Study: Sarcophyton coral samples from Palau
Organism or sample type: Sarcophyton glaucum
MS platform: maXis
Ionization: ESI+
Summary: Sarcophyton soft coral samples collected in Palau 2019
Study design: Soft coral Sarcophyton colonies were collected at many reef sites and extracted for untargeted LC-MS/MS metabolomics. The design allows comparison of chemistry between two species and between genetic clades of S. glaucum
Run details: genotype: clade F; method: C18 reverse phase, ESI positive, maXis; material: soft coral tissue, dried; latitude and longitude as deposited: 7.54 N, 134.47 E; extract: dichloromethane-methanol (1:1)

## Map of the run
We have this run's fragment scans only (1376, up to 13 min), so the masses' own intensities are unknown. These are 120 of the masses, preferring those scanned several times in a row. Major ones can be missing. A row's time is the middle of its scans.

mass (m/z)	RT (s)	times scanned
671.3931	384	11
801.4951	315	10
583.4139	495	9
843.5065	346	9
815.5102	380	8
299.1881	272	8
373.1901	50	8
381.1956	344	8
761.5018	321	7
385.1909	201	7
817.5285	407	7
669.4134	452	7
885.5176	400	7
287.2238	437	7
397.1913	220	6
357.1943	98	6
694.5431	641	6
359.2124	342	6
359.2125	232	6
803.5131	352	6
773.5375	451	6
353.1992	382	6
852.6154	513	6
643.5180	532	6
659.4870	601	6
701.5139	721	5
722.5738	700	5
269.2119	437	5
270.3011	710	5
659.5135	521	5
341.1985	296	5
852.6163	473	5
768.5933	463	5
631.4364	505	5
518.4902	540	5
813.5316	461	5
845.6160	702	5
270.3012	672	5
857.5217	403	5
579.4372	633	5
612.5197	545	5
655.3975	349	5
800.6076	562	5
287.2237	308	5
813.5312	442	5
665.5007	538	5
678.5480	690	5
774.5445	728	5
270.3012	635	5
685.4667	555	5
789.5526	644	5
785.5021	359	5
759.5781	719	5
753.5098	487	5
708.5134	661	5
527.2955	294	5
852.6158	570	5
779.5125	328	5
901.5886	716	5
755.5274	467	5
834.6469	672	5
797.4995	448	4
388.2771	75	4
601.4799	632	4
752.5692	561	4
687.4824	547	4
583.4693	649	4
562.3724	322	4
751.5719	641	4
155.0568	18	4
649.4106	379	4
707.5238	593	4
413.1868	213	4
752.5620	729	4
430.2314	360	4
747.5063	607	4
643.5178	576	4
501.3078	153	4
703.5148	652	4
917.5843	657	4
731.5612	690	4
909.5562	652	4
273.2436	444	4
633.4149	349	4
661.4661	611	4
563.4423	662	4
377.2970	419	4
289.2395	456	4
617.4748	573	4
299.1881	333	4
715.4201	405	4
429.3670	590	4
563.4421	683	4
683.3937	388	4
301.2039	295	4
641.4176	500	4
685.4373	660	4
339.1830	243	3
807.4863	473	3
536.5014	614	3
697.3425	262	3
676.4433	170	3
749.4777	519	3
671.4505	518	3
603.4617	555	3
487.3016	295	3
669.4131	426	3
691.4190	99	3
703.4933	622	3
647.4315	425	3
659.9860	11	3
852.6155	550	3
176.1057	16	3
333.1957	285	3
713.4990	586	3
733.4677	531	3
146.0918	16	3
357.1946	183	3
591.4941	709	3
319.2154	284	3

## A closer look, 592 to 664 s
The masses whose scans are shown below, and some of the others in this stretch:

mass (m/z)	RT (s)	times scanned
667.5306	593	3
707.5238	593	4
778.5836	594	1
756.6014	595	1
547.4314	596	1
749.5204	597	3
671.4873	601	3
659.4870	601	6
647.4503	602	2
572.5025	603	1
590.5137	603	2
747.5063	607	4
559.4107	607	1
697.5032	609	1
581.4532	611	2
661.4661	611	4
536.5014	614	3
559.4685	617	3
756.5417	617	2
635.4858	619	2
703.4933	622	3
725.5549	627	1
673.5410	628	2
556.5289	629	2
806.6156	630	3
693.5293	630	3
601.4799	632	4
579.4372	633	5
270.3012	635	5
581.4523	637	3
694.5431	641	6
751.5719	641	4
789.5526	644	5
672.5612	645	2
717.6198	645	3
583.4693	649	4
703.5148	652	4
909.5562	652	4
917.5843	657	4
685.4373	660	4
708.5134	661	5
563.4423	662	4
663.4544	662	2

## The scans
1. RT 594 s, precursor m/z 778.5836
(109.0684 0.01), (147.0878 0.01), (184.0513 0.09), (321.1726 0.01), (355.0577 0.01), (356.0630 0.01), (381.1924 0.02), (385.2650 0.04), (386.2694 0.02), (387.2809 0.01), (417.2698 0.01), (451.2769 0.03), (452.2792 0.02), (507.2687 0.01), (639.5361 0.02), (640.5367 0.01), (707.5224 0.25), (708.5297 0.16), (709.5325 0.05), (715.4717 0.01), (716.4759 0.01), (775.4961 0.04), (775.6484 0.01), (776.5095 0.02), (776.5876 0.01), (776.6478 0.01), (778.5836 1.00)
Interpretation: Ion formula probably C43H81NNaO9+. This ion alone may not settle the call. Confidence 0.67.
Peak formulas, by exact mass:
184.0513: C12H8O2+•
386.2694: C24H36NO3+
639.5361: C42H71O4+
778.5836: C43H81NNaO9+ precursor

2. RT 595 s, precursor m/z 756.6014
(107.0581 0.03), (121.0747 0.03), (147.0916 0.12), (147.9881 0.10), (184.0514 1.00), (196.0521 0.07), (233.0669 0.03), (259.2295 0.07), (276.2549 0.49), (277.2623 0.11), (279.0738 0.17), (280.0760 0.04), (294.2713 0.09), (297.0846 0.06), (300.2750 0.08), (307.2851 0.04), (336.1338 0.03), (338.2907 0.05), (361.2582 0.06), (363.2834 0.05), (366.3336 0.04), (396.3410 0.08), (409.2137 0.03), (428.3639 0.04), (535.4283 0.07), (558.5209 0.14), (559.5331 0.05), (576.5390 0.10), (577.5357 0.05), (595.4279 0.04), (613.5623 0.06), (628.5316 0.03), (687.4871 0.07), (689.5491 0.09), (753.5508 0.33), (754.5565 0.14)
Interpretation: Ion formula probably C43H82NO9+. A better scan would help confirm this.

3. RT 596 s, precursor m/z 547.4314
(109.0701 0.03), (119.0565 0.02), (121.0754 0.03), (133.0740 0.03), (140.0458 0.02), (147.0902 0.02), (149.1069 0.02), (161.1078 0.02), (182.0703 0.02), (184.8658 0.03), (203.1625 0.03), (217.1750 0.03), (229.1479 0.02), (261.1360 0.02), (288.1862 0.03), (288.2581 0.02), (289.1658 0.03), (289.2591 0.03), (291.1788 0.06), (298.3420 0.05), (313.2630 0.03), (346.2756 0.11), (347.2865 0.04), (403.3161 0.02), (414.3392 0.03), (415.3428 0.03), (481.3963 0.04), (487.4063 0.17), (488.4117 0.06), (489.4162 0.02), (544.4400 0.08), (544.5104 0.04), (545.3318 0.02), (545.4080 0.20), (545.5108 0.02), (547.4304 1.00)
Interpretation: Low-mass fragments fit 161.1078 C10H13N2+, 149.1069 C9H13N2+, 140.0458 C5H6N3O2+.

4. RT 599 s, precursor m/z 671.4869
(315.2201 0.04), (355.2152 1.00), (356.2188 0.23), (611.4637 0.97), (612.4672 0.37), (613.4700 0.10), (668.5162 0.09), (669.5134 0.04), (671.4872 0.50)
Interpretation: Ion formula probably C39H68NaO7+.

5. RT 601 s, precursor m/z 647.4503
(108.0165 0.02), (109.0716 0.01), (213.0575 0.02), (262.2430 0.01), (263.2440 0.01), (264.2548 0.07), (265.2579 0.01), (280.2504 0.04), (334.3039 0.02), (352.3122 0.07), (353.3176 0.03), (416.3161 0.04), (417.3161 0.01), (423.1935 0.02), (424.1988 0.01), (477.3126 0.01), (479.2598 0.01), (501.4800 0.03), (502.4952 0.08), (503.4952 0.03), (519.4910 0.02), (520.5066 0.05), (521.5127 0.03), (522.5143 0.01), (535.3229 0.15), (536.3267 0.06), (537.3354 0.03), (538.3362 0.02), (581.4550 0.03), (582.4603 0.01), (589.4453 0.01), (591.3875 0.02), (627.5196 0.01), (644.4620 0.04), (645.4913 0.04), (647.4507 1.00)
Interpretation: Ion formula probably C36H64NaO8+. A better scan would help confirm this.

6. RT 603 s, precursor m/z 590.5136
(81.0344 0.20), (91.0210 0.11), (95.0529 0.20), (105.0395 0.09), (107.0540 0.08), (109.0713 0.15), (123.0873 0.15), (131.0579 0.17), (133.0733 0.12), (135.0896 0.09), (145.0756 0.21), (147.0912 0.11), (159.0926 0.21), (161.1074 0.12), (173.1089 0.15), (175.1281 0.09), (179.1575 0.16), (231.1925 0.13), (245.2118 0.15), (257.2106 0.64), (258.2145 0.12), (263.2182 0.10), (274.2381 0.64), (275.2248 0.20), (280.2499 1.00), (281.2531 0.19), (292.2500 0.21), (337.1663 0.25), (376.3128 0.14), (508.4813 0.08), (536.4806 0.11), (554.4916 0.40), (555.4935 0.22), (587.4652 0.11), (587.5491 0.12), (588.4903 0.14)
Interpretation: Neutral losses: 2 H2O to 554.4916, 3 H2O to 536.4806. Low-mass fragments fit 161.1074 C10H13N2+, 147.0912 C9H11N2+, 145.0756 C9H9N2+.

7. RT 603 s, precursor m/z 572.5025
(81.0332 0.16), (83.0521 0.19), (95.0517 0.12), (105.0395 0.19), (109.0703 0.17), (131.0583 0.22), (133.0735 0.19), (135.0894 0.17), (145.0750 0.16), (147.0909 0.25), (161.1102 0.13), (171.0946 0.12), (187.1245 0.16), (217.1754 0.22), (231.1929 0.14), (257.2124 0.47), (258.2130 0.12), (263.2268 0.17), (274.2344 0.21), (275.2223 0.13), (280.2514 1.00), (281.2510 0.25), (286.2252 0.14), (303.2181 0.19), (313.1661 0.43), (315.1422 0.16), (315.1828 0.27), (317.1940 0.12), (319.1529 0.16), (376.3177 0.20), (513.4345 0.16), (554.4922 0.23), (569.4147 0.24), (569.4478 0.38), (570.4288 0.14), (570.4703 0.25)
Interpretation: Neutral losses: H2O to 554.4922. Low-mass fragments fit 81.0332 C5H5O+.

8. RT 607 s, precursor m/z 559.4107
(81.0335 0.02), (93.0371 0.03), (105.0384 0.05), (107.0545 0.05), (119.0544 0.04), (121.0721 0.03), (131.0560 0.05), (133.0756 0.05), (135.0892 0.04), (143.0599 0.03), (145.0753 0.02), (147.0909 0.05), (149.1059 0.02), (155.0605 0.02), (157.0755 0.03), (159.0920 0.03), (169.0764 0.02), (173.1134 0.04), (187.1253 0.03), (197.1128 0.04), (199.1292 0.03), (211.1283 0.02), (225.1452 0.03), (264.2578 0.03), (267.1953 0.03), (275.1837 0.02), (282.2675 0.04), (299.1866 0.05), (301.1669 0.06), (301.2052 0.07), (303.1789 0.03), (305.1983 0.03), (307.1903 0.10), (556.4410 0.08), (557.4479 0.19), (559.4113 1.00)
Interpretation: Low-mass fragments fit 169.0764 C11H9N2+, 159.0920 C10H11N2+, 157.0755 C10H9N2+, 143.0599 C9H7N2+, 133.0756 C8H9N2+, 81.0335 C5H5O+.

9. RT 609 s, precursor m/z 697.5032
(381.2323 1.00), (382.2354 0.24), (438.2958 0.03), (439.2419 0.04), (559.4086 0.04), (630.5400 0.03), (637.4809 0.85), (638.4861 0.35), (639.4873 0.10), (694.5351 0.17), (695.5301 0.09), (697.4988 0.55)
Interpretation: Ion formula probably C41H70NaO7+.

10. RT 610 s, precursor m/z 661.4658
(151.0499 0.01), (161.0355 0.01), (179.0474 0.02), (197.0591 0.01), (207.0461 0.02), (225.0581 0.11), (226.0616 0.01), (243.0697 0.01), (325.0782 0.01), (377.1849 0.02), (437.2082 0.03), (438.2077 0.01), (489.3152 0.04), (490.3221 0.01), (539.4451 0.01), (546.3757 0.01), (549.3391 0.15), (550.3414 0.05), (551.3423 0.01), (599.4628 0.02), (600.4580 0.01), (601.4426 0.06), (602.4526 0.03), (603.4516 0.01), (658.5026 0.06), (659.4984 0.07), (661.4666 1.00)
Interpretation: Ion formula probably C37H66NaO8+.

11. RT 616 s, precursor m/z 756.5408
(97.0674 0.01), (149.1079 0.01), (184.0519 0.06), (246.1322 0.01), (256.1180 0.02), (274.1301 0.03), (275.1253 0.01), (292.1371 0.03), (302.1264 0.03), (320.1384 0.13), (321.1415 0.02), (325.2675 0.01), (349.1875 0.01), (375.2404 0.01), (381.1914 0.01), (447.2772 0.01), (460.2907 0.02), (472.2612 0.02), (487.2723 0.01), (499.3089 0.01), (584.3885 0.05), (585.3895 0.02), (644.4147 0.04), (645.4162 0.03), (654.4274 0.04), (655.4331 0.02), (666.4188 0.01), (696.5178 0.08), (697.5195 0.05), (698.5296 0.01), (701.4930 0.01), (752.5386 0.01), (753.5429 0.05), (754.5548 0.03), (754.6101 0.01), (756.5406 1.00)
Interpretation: Neutral losses: C2H4O2 to 696.5178. Low-mass fragments fit 149.1079 C9H13N2+.

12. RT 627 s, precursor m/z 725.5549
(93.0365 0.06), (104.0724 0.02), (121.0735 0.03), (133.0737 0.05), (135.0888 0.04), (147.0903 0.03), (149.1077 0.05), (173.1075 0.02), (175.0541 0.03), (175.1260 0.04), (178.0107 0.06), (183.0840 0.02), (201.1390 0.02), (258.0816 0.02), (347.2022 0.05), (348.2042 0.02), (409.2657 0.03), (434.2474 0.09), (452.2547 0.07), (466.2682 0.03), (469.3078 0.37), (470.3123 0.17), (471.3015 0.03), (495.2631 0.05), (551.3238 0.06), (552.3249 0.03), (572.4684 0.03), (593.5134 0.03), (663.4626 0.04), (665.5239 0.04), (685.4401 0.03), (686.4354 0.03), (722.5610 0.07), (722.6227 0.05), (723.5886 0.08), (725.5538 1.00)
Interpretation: Low-mass fragments fit 173.1075 C11H13N2+, 149.1077 C9H13N2+.

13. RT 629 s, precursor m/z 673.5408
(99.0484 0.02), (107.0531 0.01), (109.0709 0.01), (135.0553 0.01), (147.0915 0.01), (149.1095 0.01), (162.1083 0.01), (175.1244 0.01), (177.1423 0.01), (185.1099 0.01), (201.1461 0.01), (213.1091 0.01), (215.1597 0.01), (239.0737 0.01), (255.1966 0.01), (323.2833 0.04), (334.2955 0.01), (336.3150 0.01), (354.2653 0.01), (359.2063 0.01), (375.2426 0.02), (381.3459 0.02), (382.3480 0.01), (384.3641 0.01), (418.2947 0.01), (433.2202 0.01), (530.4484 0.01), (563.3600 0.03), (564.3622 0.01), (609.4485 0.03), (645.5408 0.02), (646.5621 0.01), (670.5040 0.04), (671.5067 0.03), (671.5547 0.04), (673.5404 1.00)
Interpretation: Ion formula probably C42H73O6+. A better scan would help confirm this.

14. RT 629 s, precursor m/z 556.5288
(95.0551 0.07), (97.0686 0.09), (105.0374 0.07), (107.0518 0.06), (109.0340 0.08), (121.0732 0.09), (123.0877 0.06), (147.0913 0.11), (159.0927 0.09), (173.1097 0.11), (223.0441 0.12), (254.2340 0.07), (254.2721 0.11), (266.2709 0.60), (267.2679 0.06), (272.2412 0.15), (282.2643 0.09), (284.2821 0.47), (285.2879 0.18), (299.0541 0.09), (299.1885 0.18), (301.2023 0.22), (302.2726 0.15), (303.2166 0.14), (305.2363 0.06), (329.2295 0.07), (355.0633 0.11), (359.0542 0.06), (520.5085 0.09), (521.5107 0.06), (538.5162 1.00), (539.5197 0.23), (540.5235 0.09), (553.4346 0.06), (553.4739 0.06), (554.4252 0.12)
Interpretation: Neutral losses: H2O to 538.5162. Low-mass fragments fit 147.0913 C9H11N2+.

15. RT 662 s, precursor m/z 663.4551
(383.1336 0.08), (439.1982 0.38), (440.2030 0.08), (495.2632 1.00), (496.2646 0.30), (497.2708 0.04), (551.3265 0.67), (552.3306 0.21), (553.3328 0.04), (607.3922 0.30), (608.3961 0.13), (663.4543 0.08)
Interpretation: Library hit: Tris(2,4-di-tert-butylphenyl)phosphate; C42H63O4P; [M+H]+; CC(C)(C)c1ccc(OP(=O)(Oc2ccc(C(C)(C)C)cc2C(C)(C)C)Oc2ccc(C(C)(C)C)cc2C(C)(C)C)c(C(C)(C)C)c1. Compound class: Organic phosphoric acids and derivatives.
Peak formulas, by exact mass:
551.3265: C34H48O4P+
607.3922: C38H56O4P+
663.4543: C42H64O4P+ precursor

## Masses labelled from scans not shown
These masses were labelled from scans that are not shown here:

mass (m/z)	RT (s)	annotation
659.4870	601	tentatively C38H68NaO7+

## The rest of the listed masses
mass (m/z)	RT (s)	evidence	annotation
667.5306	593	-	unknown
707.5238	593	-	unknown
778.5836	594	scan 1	tentatively C43H81NNaO9+
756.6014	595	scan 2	tentatively C43H82NO9+
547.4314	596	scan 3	unknown
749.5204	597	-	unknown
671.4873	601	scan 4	tentatively C39H68NaO7+
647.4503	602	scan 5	tentatively C36H64NaO8+
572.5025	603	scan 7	unknown
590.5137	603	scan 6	unknown
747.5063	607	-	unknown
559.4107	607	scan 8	unknown
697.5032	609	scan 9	tentatively C41H70NaO7+
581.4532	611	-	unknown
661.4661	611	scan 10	tentatively C37H66NaO8+
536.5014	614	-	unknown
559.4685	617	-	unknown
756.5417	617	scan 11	unknown
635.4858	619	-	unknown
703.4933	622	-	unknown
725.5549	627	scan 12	unknown
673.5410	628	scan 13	tentatively C42H73O6+
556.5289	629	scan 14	unknown
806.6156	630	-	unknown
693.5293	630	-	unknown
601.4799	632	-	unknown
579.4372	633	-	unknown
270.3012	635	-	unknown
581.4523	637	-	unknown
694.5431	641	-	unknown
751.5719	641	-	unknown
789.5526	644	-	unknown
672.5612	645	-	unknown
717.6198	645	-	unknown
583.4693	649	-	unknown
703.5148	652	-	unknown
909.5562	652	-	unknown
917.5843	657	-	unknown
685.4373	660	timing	probably [M+Na]+ of the molecule that gives 663.4544 (putatively Tris(2,4-di-tert-butylphenyl)phosphate), usually a lab contaminant
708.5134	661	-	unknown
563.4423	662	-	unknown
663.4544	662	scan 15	putatively Tris(2,4-di-tert-butylphenyl)phosphate, C42H63O4P [M+H]+, usually a lab contaminant

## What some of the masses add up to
- At 662 s, 2 masses probably come from one molecule, putatively Tris(2,4-di-tert-butylphenyl)phosphate (C42H63O4P), usually a lab contaminant: 663.4544 [M+H]+ and 685.4373 [M+Na]+.